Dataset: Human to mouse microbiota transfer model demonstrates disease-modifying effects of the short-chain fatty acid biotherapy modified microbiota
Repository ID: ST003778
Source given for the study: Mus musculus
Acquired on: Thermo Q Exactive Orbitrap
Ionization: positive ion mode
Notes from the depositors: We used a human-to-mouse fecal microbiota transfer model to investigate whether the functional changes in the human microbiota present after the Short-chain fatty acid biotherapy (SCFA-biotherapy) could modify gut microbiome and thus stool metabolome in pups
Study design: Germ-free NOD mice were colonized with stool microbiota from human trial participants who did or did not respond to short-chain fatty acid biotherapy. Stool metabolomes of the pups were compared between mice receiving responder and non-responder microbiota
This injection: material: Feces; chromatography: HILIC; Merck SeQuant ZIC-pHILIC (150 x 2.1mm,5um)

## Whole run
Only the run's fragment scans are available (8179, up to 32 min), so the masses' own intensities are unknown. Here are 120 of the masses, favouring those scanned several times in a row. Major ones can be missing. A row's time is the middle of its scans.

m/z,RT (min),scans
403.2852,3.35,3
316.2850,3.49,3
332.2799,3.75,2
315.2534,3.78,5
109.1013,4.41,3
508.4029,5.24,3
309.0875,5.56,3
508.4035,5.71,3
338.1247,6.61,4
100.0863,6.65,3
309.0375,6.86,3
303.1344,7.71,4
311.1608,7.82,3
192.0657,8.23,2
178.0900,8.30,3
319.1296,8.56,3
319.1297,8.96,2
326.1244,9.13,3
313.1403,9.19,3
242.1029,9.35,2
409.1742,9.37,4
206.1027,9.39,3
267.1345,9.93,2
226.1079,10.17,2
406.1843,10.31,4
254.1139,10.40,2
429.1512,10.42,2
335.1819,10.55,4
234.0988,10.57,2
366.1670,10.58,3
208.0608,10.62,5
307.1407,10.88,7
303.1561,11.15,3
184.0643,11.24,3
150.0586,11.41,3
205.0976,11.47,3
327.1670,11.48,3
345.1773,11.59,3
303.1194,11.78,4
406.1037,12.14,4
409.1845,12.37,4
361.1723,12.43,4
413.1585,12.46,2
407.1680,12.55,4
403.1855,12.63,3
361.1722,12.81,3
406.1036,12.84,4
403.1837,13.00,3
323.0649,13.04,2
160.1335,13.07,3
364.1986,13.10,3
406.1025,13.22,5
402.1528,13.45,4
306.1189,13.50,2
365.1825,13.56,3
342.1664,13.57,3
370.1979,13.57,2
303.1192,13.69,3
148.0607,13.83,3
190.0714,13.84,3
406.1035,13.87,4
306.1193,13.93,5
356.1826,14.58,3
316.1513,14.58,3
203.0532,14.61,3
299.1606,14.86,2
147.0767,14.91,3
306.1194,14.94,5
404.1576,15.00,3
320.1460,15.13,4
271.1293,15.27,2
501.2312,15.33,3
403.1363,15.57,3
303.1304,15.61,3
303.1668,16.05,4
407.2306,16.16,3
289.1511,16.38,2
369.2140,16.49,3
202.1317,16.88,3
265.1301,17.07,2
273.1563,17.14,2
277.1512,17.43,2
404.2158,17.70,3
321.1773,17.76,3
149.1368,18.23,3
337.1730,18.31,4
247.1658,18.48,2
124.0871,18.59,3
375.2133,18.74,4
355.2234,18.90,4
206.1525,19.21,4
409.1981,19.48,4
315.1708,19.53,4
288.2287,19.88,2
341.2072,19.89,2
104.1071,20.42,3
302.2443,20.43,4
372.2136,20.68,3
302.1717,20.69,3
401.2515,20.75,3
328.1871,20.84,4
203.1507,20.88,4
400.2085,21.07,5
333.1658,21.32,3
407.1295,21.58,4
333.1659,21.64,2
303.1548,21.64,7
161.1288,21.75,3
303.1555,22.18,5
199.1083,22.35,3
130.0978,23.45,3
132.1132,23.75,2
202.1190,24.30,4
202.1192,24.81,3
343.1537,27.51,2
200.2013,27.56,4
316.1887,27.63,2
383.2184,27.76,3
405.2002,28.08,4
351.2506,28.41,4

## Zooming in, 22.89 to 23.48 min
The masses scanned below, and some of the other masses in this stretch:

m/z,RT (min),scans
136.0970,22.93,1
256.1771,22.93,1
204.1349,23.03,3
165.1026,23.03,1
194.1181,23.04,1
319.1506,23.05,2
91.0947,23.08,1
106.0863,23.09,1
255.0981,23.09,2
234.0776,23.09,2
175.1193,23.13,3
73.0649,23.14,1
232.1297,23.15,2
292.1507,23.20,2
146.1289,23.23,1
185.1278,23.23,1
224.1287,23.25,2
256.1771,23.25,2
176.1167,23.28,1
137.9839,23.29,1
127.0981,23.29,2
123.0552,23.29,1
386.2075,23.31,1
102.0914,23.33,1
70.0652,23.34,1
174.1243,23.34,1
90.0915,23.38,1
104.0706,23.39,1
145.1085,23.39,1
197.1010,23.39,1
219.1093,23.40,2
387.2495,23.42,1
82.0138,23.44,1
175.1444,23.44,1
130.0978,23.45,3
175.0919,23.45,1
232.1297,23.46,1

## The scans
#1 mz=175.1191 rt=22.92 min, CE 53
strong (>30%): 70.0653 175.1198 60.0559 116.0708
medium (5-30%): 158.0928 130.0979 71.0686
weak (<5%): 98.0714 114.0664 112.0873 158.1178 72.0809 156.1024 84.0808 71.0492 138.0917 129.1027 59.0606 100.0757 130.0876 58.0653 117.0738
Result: Peaks explained: 158.0928 C6H12N3O2+, 130.0979 C5H12N3O+, 116.0708 C5H10NO2+, 112.0873 C5H10N3+, 72.0809 C4H10N+, 70.0653 C4H8N+. C6H14N4O2, [M+H]+: Arginine or an isomer (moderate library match). N=C(N)NCCCC(N)C(=O)O

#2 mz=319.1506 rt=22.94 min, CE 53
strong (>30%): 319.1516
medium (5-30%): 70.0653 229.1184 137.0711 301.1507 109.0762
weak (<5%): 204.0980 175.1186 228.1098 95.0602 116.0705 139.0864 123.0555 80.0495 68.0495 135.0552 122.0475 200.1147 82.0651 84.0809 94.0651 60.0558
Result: Losses from the precursor: C6H12O6 to 139.0864, C8H13NO5 to 116.0705. Fragments: 229.1184 C10H17N2O4+, 137.0711 C7H9N2O+, 109.0762 C6H9N2+, 70.0653 C4H8N+. Best ion formula, uncertain: C13H23N2O7+. (p = 0.54)

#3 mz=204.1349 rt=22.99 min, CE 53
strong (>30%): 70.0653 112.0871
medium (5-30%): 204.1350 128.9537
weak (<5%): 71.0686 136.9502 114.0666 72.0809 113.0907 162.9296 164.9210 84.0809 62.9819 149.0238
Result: Assigned ions: 112.0871 C5H10N3+, 70.0653 C4H8N+. Best ion formula, uncertain: C8H18N3O3+. (p = 0.51)

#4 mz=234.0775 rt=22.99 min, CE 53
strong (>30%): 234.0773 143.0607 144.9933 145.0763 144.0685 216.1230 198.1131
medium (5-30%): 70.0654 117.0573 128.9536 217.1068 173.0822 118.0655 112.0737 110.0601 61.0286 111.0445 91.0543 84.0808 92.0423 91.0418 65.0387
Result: Best ion formula, uncertain: C7H17NNaO4S+. The call may need more than this one scan.

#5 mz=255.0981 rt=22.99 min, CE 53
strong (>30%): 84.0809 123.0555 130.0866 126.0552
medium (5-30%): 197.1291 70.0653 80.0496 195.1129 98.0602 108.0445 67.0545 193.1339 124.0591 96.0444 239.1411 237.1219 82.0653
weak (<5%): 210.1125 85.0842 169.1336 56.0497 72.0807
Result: Fragments: 123.0555 C6H7N2O+, 84.0809 C5H10N+. Nicotinamide riboside, NC(=O)c1ccc[n+](C2OC(CO)C(O)C2O)c1 or a close isomer (C11H15N2O5, [M]+). (p = 0.91). Likely class: Organooxygen compounds.
Ranked candidates for C11H15N2O5 [M]+: Nicotinamide riboside, NC(=O)c1ccc[n+](C2OC(CO)C(O)C2O)c1 0.42; other 0.58

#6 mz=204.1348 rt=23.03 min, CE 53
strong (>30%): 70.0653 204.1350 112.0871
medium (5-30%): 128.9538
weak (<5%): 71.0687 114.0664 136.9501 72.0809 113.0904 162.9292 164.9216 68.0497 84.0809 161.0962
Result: Assigned ions: 112.0871 C5H10N3+, 70.0653 C4H8N+. Best ion formula, uncertain: C8H18N3O3+. (p = 0.51)

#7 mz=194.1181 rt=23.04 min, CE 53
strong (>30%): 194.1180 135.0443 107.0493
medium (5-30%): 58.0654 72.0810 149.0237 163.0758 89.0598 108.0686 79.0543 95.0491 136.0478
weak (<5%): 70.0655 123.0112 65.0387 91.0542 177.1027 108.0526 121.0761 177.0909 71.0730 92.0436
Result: Losses from the precursor: CH5N to 163.0758, C3H9N to 135.0443. Fragments: 163.0758 C10H11O2+, 135.0443 C8H7O2+, 107.0493 C7H7O+, 79.0543 C6H7+, 72.0810 C4H10N+, 58.0654 C3H8N+. Ion C11H16NO2+, likely [M+H]+ of C11H15NO2; structure open. (p = 0.89)

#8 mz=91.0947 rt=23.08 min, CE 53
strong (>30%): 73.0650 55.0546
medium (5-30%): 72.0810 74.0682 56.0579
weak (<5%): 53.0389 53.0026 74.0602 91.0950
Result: Best ion formula, uncertain: C4H12NO+. What was isolated is the M+1 isotope of that ion. (p = 0.75)

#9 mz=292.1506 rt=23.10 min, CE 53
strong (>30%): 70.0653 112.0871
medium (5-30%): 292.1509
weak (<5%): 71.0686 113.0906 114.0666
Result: Losses from the precursor: C6H12O6 to 112.0871. Ranked ion formulas (unconfirmed): C11H22N3O6+, score 0.86. Top candidate: [M+H]+ of C11H21N3O6. Under C11H22N3O6+: assigned product ions: 112.0871 C5H10N3+, 70.0653 C4H8N+. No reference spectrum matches.

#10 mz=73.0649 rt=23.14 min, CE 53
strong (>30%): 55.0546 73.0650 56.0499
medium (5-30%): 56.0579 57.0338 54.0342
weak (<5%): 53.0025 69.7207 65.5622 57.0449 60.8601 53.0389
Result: Losses from the precursor: H2O to 55.0546. Ion C4H9O+, likely [M+H]+ of C4H8O; structure open. (p = 0.97). Likely class: Organooxygen compounds.
Ranked candidates for C4H8O [M+H]+: 2-methylpropanal, CC(C)C=O 0.39; Butanone, CCC(C)=O 0.11; other 0.50

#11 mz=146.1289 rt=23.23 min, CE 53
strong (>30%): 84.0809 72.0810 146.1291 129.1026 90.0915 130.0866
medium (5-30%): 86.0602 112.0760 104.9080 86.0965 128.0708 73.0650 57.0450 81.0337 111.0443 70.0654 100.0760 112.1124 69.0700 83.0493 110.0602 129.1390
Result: Losses from the precursor: NH3 to 129.1026. Assigned product ions: 84.0809 C5H10N+, 72.0810 C4H10N+. [M+H]+ of C6H15N3O; a weak lead is 2-amino-N-(4-aminobutyl)acetamide, NCCCCNC(=O)CN or something close to it. (p = 0.51).
Ranked candidates for C6H15N3O [M+H]+: 2-amino-N-(4-aminobutyl)acetamide, NCCCCNC(=O)CN 0.39; 2-(4-aminobutylamino)acetamide, NCCCCNCC(N)=O 0.03; other 0.58

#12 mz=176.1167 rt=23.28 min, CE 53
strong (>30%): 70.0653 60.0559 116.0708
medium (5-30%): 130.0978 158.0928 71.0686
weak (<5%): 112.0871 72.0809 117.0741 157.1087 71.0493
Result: By mass alone: 116.0708 C5H10NO2+, 70.0653 C4H8N+. No formula scored well. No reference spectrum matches. The spectrum may be mixed.

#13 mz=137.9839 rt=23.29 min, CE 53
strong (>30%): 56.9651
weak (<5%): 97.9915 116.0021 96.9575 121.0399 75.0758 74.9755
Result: Reads as inorganic or metal-containing ion. (p = 0.80)

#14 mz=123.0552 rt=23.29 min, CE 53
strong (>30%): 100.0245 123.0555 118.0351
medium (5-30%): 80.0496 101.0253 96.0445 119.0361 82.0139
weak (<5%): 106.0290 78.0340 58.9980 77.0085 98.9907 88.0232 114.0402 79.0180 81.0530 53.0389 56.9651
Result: Fragments: 96.0445 C5H6NO+, 80.0496 C5H6N+. Best ion formula, uncertain: C6H7N2O+. Some main peaks are unassigned, so the spectrum may be mixed. The spectrum may be mixed.

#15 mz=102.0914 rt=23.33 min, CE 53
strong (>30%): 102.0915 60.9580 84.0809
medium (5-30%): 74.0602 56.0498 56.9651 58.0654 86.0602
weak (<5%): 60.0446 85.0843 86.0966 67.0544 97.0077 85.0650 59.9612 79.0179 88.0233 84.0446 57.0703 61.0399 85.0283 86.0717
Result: Losses from the precursor: H2O to 84.0809, C2H4 to 74.0602, C2H6O to 56.0498. Assigned ions: 84.0809 C5H10N+, 74.0602 C3H8NO+, 56.0498 C3H6N+. The ion is C5H12NO+. (p = 0.99)

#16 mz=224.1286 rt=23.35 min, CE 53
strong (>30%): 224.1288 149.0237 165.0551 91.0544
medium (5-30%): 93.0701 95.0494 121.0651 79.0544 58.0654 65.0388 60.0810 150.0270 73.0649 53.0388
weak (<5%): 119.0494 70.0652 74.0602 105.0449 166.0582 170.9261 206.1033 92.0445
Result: Losses from the precursor: C3H9N to 165.0551. Assigned ions: 165.0551 C9H9O3+, 121.0651 C8H9O+, 95.0494 C6H7O+, 93.0701 C7H9+, 91.0544 C7H7+, 79.0544 C6H7+. The ion is C12H18NO3+. (p = 1.00).
Ranked candidates for C12H18NO3 [M]+: tyrosine betaine, C[N+](C)(C)C(Cc1ccc(O)cc1)C(=O)O 0.10; C[N+](C)(C)CC(OC(=O)O)c1ccccc1 (in silico) 0.05; other 0.85

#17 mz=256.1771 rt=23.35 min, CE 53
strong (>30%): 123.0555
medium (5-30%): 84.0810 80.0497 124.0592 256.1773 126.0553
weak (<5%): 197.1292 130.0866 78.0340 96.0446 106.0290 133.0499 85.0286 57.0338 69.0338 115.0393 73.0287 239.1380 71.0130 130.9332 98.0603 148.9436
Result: Ranked ion formulas (unconfirmed): C11H22N5O2+, score 0.58. Top candidate: [M+H]+ of C11H21N5O2. Under C11H22N5O2+: fragments: 123.0555 C6H7N2O+, 84.0810 C5H10N+, 80.0497 C5H6N+. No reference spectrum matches. The spectrum may be mixed.

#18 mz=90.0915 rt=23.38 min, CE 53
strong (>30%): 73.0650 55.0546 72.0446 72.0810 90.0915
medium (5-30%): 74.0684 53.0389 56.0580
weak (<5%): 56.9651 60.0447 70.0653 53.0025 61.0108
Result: Losses from the precursor: NH3 to 73.0650, H2O to 72.0810, H2O + NH3 to 55.0546. Best ion formula, uncertain: C4H12NO+. (p = 0.88)

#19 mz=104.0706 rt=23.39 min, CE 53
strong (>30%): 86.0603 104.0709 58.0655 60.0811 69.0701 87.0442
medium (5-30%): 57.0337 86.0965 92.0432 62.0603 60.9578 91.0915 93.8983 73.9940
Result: Losses from the precursor: NH3 to 87.0442, H2O to 86.0603, CO2 to 60.0811, CH2O2 to 58.0655. Assigned product ions: 87.0442 C4H7O2+, 86.0603 C4H8NO+, 62.0603 C2H8NO+, 60.0811 C3H10N+, 58.0655 C3H8N+, 57.0337 C3H5O+. [M+H]+ of C4H9NO2; a weak lead is 3-aminoisobutanoic acid, CC(CN)C(=O)O or something close to it. (p = 0.64).
Ranked candidates for C4H9NO2 [M+H]+: 3-aminoisobutanoic acid, CC(CN)C(=O)O 0.32; other 0.68

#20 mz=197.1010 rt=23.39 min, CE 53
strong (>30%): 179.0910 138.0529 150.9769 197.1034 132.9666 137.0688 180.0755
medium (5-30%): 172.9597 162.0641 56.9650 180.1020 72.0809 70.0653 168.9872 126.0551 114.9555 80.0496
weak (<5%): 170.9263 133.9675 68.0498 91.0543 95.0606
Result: Losses from the precursor: NH3 to 180.0755, H2O to 179.0910, H2O + NH3 to 162.0641. Assigned ions: 179.0910 C6H12N4NaO+, 138.0529 C5H9NNaO2+. [M+Na]+ of C6H14N4O2; best candidate, uncertain: Arginine, NC(N)=NCCCC(N)C(=O)O. (p = 0.58). Likely class: Carboxylic acids and derivatives.
Ranked candidates for C6H14N4O2 [M+Na]+: Arginine, NC(N)=NCCCC(N)C(=O)O 0.58; other 0.42

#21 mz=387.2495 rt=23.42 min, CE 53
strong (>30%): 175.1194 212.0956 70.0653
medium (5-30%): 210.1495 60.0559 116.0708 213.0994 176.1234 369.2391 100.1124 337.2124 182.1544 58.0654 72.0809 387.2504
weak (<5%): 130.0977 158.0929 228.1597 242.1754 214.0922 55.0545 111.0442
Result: Best ion formula, uncertain: C19H35N2O6+. The call may need more than this one scan. (p = 0.84)

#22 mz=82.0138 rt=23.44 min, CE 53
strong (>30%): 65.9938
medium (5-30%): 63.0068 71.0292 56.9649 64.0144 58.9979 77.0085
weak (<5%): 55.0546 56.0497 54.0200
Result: Likely magnesium adduct ion: MgC2H4NO+. (p = 0.69)

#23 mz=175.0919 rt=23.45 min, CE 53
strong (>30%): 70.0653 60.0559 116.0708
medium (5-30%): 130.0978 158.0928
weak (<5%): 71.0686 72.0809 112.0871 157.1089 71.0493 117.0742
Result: By mass alone: 70.0653 C4H8N+. No formula scored well. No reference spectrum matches. The spectrum may be mixed.

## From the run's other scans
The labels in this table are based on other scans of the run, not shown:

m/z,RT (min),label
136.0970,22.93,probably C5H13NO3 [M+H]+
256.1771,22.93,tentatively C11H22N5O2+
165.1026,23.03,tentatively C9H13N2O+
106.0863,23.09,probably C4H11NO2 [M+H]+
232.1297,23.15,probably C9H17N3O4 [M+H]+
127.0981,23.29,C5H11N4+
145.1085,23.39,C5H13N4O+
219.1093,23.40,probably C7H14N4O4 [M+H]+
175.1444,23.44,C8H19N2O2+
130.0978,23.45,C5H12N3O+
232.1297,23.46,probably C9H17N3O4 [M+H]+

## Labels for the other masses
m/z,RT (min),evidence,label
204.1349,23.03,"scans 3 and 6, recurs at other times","tentatively C8H18N3O3+ (perhaps background, or a peak's tail)"
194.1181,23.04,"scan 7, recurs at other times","probably C11H15NO2 [M+H]+ (perhaps background, or a peak's tail)"
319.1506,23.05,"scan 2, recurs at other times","tentatively C13H23N2O7+ (perhaps background, or a peak's tail)"
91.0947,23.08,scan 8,perhaps an isotope peak of C4H12NO+
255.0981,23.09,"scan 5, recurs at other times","Nicotinamide riboside or an isomer, C11H15N2O5 [M]+ (perhaps background, or a peak's tail)"
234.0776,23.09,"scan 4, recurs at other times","tentatively C7H17NNaO4S+ (perhaps background, or a peak's tail)"
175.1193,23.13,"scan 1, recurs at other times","tentatively Arginine or an isomer, C6H14N4O2 [M+H]+ (perhaps background, or a peak's tail)"
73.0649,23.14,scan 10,probably C4H8O [M+H]+
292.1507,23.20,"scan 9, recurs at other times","no label (perhaps background, or a peak's tail)"
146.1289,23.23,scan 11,"tentatively 2-amino-N-(4-aminobutyl)acetamide or an isomer, C6H15N3O [M+H]+"
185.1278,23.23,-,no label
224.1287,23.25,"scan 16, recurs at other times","C12H18NO3+ (perhaps background, or a peak's tail)"
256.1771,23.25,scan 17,no label
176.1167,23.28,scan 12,no label
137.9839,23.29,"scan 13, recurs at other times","probably an inorganic or metal-containing ion (perhaps background, or a peak's tail)"
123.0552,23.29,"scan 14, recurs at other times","tentatively C6H7N2O+ (the spectrum may be mixed) (perhaps background, or a peak's tail)"
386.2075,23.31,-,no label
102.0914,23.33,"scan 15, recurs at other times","C5H12NO+ (perhaps background, or a peak's tail)"
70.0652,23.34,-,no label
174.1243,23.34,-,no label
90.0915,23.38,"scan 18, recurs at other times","tentatively C4H12NO+ (perhaps background, or a peak's tail)"
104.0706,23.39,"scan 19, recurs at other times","tentatively 3-aminoisobutanoic acid or an isomer, C4H9NO2 [M+H]+ (perhaps background, or a peak's tail)"
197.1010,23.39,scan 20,"tentatively Arginine, C6H14N4O2 [M+Na]+"
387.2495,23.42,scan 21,tentatively C19H35N2O6+
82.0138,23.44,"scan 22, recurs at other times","probably a magnesium adduct ion (perhaps background, or a peak's tail)"
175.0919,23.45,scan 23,no label